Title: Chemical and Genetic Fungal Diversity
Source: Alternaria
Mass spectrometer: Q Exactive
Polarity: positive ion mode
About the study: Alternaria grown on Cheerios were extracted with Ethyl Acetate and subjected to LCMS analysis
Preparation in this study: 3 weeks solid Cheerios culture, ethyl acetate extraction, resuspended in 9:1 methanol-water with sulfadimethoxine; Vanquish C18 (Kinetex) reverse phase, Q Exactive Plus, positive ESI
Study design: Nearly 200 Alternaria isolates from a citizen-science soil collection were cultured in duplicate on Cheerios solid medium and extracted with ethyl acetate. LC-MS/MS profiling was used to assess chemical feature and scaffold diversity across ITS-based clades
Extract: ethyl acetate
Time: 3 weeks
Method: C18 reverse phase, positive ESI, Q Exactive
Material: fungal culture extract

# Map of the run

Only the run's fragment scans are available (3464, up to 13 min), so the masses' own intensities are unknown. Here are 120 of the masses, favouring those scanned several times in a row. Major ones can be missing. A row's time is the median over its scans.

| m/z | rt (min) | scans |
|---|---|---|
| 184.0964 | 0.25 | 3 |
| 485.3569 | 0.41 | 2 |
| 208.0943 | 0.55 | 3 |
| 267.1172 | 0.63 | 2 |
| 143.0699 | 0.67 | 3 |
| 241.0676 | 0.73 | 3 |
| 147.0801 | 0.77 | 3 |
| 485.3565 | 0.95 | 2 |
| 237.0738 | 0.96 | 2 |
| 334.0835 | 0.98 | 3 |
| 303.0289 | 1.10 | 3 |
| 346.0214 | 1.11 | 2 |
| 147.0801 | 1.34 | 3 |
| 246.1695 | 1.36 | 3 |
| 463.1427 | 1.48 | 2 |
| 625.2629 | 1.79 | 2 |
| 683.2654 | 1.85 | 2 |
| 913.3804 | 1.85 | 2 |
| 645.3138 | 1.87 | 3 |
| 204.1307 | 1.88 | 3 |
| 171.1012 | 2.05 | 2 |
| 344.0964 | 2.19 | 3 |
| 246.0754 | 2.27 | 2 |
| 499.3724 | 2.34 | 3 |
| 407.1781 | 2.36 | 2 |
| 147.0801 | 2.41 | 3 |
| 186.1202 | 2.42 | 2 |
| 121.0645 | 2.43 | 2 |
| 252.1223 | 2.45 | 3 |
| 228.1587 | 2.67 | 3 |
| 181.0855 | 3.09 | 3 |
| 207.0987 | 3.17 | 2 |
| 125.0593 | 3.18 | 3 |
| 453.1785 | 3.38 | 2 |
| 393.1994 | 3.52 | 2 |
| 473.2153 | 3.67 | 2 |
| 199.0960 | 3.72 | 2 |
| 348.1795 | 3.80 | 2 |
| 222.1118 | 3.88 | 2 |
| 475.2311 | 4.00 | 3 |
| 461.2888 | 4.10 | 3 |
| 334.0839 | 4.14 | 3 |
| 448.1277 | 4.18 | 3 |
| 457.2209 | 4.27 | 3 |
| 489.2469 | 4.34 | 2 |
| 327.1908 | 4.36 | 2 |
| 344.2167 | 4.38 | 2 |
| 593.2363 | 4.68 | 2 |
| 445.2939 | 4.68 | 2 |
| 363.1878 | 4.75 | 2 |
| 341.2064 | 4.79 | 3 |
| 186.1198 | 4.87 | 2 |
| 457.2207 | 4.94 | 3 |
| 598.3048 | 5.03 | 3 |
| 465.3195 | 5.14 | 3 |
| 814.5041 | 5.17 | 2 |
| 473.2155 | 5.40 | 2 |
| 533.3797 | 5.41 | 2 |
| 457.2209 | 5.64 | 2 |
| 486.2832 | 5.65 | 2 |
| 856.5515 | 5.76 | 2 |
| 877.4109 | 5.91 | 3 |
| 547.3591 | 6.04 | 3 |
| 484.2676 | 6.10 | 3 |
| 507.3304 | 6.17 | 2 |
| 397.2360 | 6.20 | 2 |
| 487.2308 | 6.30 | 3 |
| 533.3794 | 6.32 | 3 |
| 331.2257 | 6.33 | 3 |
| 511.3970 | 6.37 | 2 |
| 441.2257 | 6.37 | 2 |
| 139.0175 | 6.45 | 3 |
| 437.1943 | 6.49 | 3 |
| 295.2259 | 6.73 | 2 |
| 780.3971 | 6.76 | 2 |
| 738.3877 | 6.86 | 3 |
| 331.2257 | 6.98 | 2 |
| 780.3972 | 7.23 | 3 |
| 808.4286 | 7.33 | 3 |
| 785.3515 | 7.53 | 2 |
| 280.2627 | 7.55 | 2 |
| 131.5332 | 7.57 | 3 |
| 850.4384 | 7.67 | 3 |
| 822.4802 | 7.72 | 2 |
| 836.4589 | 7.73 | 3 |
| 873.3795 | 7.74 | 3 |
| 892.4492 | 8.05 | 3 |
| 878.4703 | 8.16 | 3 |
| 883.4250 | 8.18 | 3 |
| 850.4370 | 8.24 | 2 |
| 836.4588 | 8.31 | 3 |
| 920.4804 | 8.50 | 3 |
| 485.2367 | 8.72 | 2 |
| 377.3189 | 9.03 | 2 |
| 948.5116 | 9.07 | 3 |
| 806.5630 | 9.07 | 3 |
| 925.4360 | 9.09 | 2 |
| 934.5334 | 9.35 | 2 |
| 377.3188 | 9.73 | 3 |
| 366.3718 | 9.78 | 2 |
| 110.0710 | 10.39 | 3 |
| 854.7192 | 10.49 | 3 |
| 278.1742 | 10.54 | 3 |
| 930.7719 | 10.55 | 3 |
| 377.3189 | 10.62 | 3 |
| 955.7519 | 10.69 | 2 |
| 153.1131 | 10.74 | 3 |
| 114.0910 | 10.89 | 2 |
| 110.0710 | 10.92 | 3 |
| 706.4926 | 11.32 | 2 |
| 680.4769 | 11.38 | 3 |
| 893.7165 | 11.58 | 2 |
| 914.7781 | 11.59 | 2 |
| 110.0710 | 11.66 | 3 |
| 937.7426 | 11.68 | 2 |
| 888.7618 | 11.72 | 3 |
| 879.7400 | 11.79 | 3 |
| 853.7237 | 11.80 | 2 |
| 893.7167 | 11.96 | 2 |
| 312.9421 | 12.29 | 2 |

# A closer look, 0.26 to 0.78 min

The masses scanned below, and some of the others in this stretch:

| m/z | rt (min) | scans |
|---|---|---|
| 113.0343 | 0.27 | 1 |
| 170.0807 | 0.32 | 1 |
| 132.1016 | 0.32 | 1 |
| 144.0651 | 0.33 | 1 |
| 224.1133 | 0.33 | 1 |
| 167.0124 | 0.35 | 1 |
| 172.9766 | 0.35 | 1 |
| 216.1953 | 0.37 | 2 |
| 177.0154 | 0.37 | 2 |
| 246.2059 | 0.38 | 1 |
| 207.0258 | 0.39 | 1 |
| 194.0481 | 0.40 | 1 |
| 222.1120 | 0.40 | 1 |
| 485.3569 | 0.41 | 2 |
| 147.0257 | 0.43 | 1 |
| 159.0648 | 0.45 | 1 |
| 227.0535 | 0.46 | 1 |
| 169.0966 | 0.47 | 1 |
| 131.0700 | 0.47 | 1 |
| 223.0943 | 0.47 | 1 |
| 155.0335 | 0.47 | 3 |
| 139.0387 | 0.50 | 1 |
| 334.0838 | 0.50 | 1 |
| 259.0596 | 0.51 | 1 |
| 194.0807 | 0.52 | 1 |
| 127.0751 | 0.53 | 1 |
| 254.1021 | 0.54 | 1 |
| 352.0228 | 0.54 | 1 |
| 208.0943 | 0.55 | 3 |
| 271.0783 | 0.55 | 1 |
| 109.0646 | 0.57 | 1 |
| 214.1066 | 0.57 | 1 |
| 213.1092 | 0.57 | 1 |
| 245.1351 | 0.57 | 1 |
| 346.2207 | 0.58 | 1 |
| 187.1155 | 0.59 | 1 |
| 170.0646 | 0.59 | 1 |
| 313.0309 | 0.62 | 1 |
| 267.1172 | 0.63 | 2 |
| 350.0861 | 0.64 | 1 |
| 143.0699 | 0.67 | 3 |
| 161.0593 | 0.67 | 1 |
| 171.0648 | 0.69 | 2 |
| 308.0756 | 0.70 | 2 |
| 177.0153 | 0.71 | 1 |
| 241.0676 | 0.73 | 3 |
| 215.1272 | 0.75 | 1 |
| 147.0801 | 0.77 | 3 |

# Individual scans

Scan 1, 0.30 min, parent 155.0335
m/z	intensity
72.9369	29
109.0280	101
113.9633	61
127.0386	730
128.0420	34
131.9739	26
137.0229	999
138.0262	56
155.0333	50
Ion C7H7O4+, likely [M+H]+ of C7H6O4; structure open.
Peaks: 155.0333: C7H7O4+ precursor | 137.0229: C7H5O3+ (H2O lost) | 127.0386: C6H7O3+ (CO lost) | 109.0280: C6H5O2+ (CH2O2 lost)
Chance of each structure for C7H6O4 [M+H]+: Xylaric acid, O=C(O)Cc1coccc1=O, p=13% | not listed, p=87%

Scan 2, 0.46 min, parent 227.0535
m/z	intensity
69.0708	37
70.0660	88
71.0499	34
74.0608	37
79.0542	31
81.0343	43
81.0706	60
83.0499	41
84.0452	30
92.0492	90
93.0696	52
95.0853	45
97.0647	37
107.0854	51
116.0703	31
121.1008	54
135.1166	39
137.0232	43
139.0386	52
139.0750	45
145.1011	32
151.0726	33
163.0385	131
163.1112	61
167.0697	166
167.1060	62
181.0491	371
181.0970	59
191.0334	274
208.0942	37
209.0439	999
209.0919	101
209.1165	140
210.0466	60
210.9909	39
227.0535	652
Ion C10H11O6+, likely [M+H]+ of C10H10O6; structure open.
Peaks: 227.0535: C10H11O6+ precursor | 209.0439: C10H9O5+ (H2O lost) | 191.0334: C10H7O4+ (2 H2O lost) | 181.0491: C9H9O4+ (CH2O2 lost) | 163.0385: C9H7O3+ (CH2O2 + H2O lost) | 139.0750: C8H11O2+ (C2O4 lost) | 139.0386: C7H7O3+ (C3H4O3 lost) | 137.0232: C7H5O3+ (C3H6O3 lost) | 95.0853: C7H11+ | 93.0696: C7H9+

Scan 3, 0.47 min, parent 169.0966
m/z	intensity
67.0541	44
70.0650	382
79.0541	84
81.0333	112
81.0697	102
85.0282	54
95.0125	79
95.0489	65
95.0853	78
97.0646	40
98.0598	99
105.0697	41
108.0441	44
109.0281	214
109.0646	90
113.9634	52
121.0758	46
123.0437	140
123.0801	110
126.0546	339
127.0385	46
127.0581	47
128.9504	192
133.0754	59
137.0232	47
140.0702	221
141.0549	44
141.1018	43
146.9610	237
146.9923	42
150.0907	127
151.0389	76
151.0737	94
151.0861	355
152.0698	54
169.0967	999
[M+H]+ of C8H12N2O2; best candidate, uncertain: Cyclo(-Ala-Pro), CC1N=C(O)C2CCCN2C1=O.
Peaks: 169.0967: C8H13N2O2+ precursor | 152.0698: C8H10NO2+ (NH3 lost) | 151.0861: C8H11N2O+ (H2O lost) | 141.1018: C7H13N2O+ (CO lost) | 140.0702: C7H10NO2+ (CH3N lost) | 133.0754: C8H9N2+ (2 H2O lost) | 126.0546: C6H8NO2+ (C2H5N lost) | 123.0437: C7H7O2+ (CH6N2 lost) | 121.0758: C7H9N2+ (CH4O2 lost) | 109.0646: C7H9O+ (CH4N2O lost) | 109.0281: C6H5O2+ (C2H8N2 lost) | 108.0441: C6H6NO+ (C2H7NO lost) | 98.0598: C5H8NO+ (C3H5NO lost) | 97.0646: C6H9O+ (C2H4N2O lost) | 95.0853: C7H11+ (CH2N2O2 lost) | 95.0489: C6H7O+ (C2H6N2O lost) | 95.0125: C5H3O2+ (C3H10N2 lost) | 85.0282: C4H5O2+ (C4H8N2 lost) | 81.0697: C6H9+ (C2H4N2O2 lost) | 81.0333: C5H5O+ (C3H8N2O lost) | 79.0541: C6H7+ (C2H6N2O2 lost) | 70.0650: C4H8N+ (C4H5NO2 lost) | 67.0541: C5H7+
Chance of each structure for C8H12N2O2 [M+H]+: Cyclo(-Ala-Pro), CC1N=C(O)C2CCCN2C1=O, p=61% | not listed, p=39%

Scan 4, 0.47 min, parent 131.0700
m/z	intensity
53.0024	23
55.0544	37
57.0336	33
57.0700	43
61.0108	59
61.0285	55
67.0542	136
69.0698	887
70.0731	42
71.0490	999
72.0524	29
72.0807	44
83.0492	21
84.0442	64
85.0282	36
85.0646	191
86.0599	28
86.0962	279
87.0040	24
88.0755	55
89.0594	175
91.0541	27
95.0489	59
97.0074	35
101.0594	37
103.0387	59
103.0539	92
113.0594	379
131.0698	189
Losses from the precursor: H2O to 113.0594, C2H2O to 89.0594, CH2O2 to 85.0646, C2H4O2 to 71.0490. Fragments with one fitting formula: 113.0594 C6H9O2+, 103.0387 C4H7O3+, 89.0594 C4H9O2+, 85.0646 C5H9O+, 84.0442 C4H6NO+, 71.0490 C4H7O+, 69.0698 C5H9+, 67.0542 C5H7+, 61.0285 C2H5O2+. No confident formula. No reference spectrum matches.

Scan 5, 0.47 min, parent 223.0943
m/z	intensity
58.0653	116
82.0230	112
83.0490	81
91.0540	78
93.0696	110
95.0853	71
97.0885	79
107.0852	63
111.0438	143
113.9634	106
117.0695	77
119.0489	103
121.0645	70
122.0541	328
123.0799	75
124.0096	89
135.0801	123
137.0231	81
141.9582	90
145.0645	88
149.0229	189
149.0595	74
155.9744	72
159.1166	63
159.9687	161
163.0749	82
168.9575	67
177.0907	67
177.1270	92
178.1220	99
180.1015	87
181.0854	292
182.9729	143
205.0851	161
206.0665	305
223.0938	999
Best ion formula, uncertain: C10H16NaO4+. This scan alone may not settle the call.

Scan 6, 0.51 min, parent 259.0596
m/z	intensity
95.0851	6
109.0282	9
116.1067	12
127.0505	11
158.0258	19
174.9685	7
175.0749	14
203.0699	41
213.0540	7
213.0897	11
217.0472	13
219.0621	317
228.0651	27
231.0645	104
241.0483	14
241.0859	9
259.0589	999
The ion is C14H11O5+. This scan alone may not settle the call.

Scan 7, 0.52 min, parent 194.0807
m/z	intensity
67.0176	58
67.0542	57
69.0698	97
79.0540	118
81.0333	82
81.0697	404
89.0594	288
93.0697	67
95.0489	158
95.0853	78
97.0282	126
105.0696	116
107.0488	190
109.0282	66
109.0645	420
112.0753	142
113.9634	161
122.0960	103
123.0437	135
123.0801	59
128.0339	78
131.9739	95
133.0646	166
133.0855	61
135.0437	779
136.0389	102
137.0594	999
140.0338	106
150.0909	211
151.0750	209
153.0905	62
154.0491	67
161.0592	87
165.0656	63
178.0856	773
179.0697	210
The ion is C10H12NO3+.
Peaks: 154.0491: C7H8NO3+ (C3H4 lost) | 151.0750: C9H11O2+ (HNCO lost) | 150.0909: C9H12NO+ (CO2 lost) | 140.0338: C6H6NO3+ (C4H6 lost) | 137.0594: C8H9O2+ (C2H3NO lost) | 136.0389: C7H6NO2+ (C3H6O lost) | 135.0437: C8H7O2+ (C2H5NO lost) | 133.0646: C9H9O+ (CH3NO2 lost) | 128.0339: C5H6NO3+ (C5H6 lost) | 123.0801: C8H11O+ (C2HNO2 lost) | 123.0437: C7H7O2+ (C3H5NO lost) | 122.0960: C8H12N+ (C2O3 lost) | 112.0753: C6H10NO+ (C4H2O2 lost) | 109.0645: C7H9O+ (C3H3NO2 lost) | 109.0282: C6H5O2+ (C4H7NO lost) | 107.0488: C7H7O+ (C3H5NO2 lost) | 105.0696: C8H9+ (C2H3NO3 lost) | 97.0282: C5H5O2+ (C5H7NO lost) | 95.0853: C7H11+ (C3HNO3 lost) | 95.0489: C6H7O+ (C4H5NO2 lost) | 93.0697: C7H9+ | 89.0594: C4H9O2+ | 81.0697: C6H9+ | 81.0333: C5H5O+ | 79.0540: C6H7+ | 69.0698: C5H9+ | 67.0542: C5H7+ | 67.0176: C4H3O+

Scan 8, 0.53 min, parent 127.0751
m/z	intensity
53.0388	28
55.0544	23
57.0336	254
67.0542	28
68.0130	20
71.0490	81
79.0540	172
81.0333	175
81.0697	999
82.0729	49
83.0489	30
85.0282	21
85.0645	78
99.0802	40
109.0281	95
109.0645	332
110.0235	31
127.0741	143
The ion is C7H11O2+.
Peaks: 127.0741: C7H11O2+ precursor | 109.0645: C7H9O+ (H2O lost) | 99.0802: C6H11O+ (CO lost) | 85.0645: C5H9O+ (C2H2O lost) | 81.0697: C6H9+ (CH2O2 lost) | 81.0333: C5H5O+ (C2H6O lost) | 79.0540: C6H7+ (CH4O2 lost) | 71.0490: C4H7O+ (C3H4O lost) | 57.0336: C3H5O+ (C4H6O lost)

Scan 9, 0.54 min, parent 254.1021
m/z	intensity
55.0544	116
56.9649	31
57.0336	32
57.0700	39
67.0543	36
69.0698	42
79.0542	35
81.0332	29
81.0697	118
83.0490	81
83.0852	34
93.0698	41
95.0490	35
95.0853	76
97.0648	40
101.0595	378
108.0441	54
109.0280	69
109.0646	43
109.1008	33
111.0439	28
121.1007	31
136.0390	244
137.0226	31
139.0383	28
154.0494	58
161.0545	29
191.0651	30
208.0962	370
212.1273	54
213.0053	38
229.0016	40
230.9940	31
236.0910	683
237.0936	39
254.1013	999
The ion is C12H16NO5+.
Peaks: 254.1013: C12H16NO5+ precursor | 236.0910: C12H14NO4+ (H2O lost) | 208.0962: C11H14NO3+ (CH2O2 lost) | 154.0494: C7H8NO3+ | 139.0383: C7H7O3+ | 137.0226: C7H5O3+ | 136.0390: C7H6NO2+ | 121.1007: C9H13+ | 111.0439: C6H7O2+ | 109.1008: C8H13+ | 109.0646: C7H9O+ | 109.0280: C6H5O2+ | 108.0441: C6H6NO+ | 101.0595: C5H9O2+ | 97.0648: C6H9O+ | 95.0853: C7H11+ | 95.0490: C6H7O+ | 93.0698: C7H9+ | 83.0852: C6H11+ | 83.0490: C5H7O+ | 81.0697: C6H9+ | 81.0332: C5H5O+ | 79.0542: C6H7+ | 69.0698: C5H9+ | 67.0543: C5H7+ | 57.0700: C4H9+ | 57.0336: C3H5O+ | 55.0544: C4H7+

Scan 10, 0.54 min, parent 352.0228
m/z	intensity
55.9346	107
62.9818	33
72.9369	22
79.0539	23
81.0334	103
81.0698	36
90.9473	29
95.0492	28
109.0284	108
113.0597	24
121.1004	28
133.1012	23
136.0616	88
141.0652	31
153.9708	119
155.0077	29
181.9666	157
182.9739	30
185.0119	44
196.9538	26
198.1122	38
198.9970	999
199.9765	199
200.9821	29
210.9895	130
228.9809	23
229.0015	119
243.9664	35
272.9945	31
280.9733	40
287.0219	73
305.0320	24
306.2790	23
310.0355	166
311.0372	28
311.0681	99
Fragments with one fitting formula: 136.0616 C5H6N5+, 109.0284 C6H5O2+, 81.0334 C5H5O+. No confident formula. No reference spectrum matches.

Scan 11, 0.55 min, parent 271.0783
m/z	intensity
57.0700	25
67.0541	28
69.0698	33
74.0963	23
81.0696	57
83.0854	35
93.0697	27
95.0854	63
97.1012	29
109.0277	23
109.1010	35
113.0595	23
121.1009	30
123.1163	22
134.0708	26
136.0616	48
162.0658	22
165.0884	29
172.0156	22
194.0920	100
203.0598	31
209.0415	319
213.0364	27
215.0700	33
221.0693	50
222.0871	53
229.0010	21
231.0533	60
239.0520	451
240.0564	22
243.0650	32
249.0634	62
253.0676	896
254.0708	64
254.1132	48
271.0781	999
Ion C10H16NaO7+, likely [M+Na]+ of C10H16O7; structure open.
Peaks: 271.0781: C10H16NaO7+ precursor | 253.0676: C10H14NaO6+ (H2O lost) | 239.0520: C9H12NaO6+ (CH4O lost) | 209.0415: C8H10NaO5+ (C2H6O2 lost) | 95.0854: C7H11+ | 81.0696: C6H9+

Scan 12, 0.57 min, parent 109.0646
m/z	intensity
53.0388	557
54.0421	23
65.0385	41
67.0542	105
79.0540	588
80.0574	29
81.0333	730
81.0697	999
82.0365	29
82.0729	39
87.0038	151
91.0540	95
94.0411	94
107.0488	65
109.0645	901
The ion is C7H9O+.
Peaks: 109.0645: C7H9O+ precursor | 91.0540: C7H7+ (H2O lost) | 81.0697: C6H9+ (CO lost) | 81.0333: C5H5O+ (C2H4 lost) | 79.0540: C6H7+ (CH2O lost) | 67.0542: C5H7+ (C2H2O lost) | 65.0385: C5H5+ (C2H4O lost) | 53.0388: C4H5+ (C3H4O lost)

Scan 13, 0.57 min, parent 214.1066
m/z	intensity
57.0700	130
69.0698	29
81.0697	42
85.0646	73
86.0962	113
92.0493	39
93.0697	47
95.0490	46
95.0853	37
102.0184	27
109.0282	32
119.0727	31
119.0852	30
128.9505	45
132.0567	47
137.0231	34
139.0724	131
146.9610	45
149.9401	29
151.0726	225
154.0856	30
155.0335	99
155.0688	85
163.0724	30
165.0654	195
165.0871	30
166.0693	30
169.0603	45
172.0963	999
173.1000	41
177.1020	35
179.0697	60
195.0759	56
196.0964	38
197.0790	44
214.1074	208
Ion C10H16NO4+, likely [M+H]+ of C10H15NO4; structure open.
Peaks: 214.1074: C10H16NO4+ precursor | 179.0697: C10H11O3+ (H2O + NH3 lost) | 172.0963: C8H14NO3+ (C2H2O lost) | 155.0688: C8H11O3+ (C2H5NO lost) | 155.0335: C7H7O4+ (C3H9N lost) | 95.0490: C6H7O+ | 93.0697: C7H9+ | 86.0962: C5H12N+ | 85.0646: C5H9O+ | 81.0697: C6H9+ | 57.0700: C4H9+

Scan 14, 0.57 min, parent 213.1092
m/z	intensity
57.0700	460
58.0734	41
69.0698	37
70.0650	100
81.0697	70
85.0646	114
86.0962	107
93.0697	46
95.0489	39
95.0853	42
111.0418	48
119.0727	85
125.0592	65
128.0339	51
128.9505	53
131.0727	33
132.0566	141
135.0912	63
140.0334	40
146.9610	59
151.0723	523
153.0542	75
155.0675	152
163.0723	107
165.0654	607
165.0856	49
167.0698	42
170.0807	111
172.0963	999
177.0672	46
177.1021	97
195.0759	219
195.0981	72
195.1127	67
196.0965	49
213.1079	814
Fragments with one fitting formula: 172.0963 C8H14NO3+, 170.0807 C8H12NO3+, 153.0542 C8H9O3+, 135.0912 C8H11N2+, 85.0646 C5H9O+, 70.0650 C4H8N+, 57.0700 C4H9+. No confident formula. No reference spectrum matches.

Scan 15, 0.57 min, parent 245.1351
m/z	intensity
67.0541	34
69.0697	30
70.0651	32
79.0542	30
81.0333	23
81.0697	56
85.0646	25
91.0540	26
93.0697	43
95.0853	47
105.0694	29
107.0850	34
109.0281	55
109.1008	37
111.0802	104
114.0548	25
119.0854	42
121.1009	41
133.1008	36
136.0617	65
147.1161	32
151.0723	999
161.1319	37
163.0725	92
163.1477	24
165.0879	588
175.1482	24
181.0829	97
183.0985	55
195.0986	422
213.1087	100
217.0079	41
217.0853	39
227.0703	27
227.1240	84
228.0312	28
Best ion formula, uncertain: C8H17N6O3+. This scan alone may not settle the call.
Peaks: 227.1240: C8H15N6O2+ (H2O lost) | 213.1087: C7H13N6O2+ (CH4O lost) | 195.0986: C7H11N6O+ | 183.0985: C6H11N6O+ (C2H6O2 lost) | 181.0829: C6H9N6O+ | 165.0879: C6H9N6+ | 163.0725: C6H7N6+ | 136.0617: C5H6N5+
Chance of each structure for C8H16N6O3 [M+H]+: COCNc1nc(NCO)nc(NCOC)n1, p=25% | COCN(COC)c1nc(N)nc(NCO)n1, p=11% | not listed, p=64%

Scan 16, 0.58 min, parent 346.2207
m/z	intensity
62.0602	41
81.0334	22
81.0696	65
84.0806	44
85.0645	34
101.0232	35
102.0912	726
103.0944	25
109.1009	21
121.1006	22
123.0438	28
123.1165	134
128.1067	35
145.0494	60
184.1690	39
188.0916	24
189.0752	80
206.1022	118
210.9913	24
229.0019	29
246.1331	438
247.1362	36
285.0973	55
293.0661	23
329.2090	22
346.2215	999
Ion C17H32NO6+, likely [M+H]+ of C17H31NO6; structure open.
Peaks: 346.2215: C17H32NO6+ precursor | 246.1331: C11H20NO5+ | 206.1022: C8H16NO5+ | 189.0752: C8H13O5+ | 184.1690: C11H22NO+ | 145.0494: C6H9O4+ | 128.1067: C7H14NO+ | 123.1165: C9H15+ | 102.0912: C5H12NO+ | 101.0232: C4H5O3+ | 85.0645: C5H9O+ | 84.0806: C5H10N+ | 81.0696: C6H9+ | 62.0602: C2H8NO+
Chance of each structure for C17H31NO6 [M+H]+: CC1(C)CC(O)CC(C)(C)N1CCOC(=O)CCC(=O)OCCO (in silico), p=16% | COC(=O)CC(OCCN1C(C)(C)CC(O)CC1(C)C)C(=O)OC, p=3% | not listed, p=81%

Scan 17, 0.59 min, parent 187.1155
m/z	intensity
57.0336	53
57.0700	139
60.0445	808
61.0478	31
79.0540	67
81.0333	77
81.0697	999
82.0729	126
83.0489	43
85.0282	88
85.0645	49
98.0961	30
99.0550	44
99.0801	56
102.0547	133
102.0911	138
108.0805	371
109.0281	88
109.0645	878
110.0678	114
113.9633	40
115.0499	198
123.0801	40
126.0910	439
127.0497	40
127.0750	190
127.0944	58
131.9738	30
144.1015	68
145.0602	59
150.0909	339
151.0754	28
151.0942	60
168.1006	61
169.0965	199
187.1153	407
The ion is C9H16NO3+. The selected precursor is its M+1 isotope peak.

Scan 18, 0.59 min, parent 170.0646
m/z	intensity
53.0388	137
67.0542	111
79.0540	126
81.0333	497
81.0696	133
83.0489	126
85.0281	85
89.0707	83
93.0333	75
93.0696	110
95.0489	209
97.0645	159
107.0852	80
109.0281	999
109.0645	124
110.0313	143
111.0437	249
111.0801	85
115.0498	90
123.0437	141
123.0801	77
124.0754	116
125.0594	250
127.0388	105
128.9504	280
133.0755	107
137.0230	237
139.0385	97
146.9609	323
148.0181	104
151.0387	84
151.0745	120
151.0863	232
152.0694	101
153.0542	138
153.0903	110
Fragments with one fitting formula: 124.0754 C7H10NO+, 123.0801 C8H11O+, 111.0801 C7H11O+, 109.0645 C7H9O+, 107.0852 C8H11+, 97.0645 C6H9O+, 95.0489 C6H7O+, 93.0696 C7H9+, 93.0333 C6H5O+, 83.0489 C5H7O+, 81.0696 C6H9+, 81.0333 C5H5O+, 79.0540 C6H7+, 67.0542 C5H7+, 53.0388 C4H5+. No confident formula. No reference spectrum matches.

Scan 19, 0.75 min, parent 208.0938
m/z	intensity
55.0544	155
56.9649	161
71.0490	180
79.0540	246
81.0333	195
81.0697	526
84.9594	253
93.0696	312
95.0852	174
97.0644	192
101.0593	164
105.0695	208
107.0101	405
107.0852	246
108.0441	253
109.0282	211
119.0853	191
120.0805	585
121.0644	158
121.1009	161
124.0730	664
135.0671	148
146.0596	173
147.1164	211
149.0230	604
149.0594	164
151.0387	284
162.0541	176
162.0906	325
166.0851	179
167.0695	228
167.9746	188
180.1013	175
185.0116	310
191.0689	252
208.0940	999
The ion is C9H15NNaO3+. This ion alone may not settle the call.
Peaks: 208.0940: C9H15NNaO3+ precursor | 167.0695: C9H11O3+ | 166.0851: C9H12NO2+ | 149.0594: C9H9O2+ | 135.0671: C8H9NO+• | 124.0730: C5H11NNaO+ (C4H4O2 lost) | 121.1009: C9H13+ (H2NNaO3 lost) | 121.0644: C8H9O+ | 120.0805: C8H10N+ | 119.0853: C9H11+ | 109.0282: C6H5O2+ | 108.0441: C6H6NO+ | 107.0852: C8H11+ | 107.0101: C4H4NaO2+ | 105.0695: C8H9+ | 101.0593: C5H9O2+ | 97.0644: C6H9O+ | 95.0852: C7H11+ | 93.0696: C7H9+ | 81.0697: C6H9+ | 81.0333: C5H5O+ | 79.0540: C6H7+ | 71.0490: C4H7O+ | 55.0544: C4H7+

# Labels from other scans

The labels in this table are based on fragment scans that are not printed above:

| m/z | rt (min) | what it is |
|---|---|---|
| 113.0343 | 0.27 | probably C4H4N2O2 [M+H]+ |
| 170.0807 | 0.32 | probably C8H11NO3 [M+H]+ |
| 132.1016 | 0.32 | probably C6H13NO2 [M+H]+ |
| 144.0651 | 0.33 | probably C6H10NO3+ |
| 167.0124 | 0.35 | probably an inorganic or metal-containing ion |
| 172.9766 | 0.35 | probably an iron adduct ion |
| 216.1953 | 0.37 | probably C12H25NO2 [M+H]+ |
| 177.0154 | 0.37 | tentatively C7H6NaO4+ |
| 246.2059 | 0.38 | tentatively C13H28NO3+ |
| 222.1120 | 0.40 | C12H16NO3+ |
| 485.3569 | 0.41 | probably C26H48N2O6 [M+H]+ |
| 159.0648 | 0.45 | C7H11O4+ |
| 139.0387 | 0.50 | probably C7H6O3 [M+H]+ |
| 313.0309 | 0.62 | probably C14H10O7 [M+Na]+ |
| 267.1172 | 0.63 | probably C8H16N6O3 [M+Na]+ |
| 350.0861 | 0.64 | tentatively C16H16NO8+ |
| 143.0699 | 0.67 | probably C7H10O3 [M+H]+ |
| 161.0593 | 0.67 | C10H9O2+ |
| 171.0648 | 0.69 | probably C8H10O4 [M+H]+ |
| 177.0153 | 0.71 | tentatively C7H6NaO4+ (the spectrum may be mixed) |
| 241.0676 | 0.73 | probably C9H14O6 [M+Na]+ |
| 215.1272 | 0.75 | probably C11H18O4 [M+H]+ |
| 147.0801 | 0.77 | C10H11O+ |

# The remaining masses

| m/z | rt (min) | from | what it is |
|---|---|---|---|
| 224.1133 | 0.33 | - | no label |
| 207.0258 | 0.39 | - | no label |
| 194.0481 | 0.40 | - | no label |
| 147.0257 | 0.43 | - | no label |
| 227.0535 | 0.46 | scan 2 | probably C10H10O6 [M+H]+ |
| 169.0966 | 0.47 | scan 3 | tentatively Cyclo(-Ala-Pro), C8H12N2O2 [M+H]+ |
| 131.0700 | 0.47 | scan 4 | no label |
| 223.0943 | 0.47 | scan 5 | tentatively C10H16NaO4+ |
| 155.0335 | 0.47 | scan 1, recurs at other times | probably C7H6O4 [M+H]+ (perhaps background, or a peak's tail) |
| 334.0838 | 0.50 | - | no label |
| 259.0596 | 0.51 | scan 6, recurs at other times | probably C14H11O5+ (perhaps background, or a peak's tail) |
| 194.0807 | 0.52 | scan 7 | C10H12NO3+ |
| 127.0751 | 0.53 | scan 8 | C7H11O2+ |
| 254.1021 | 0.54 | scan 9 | C12H16NO5+ |
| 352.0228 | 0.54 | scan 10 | no label |
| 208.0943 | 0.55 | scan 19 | probably C9H15NNaO3+ |
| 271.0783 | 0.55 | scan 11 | probably C10H16O7 [M+Na]+ |
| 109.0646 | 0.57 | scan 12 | C7H9O+ |
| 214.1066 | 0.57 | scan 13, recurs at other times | probably C10H15NO4 [M+H]+ (perhaps background, or a peak's tail) |
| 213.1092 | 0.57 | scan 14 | no label |
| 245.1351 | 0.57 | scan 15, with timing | probably [M+H]+ of the molecule that gives 267.1172 (C8H16N6O3) |
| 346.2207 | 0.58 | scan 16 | probably C17H31NO6 [M+H]+ |
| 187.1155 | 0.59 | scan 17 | perhaps an isotope peak of C9H16NO3+ |
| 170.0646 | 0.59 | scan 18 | no label |
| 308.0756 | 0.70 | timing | probably [M+NH4]+ of the molecule that gives 313.0309 (C14H10O7) |

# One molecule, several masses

- At 0.62 min, 2 masses probably come from one molecule, C14H10O7: 313.0309 [M+Na]+ and 308.0756 [M+NH4]+.
- At 0.63 min, 2 masses probably come from one molecule, C8H16N6O3: 267.1172 [M+Na]+ and 245.1351 [M+H]+.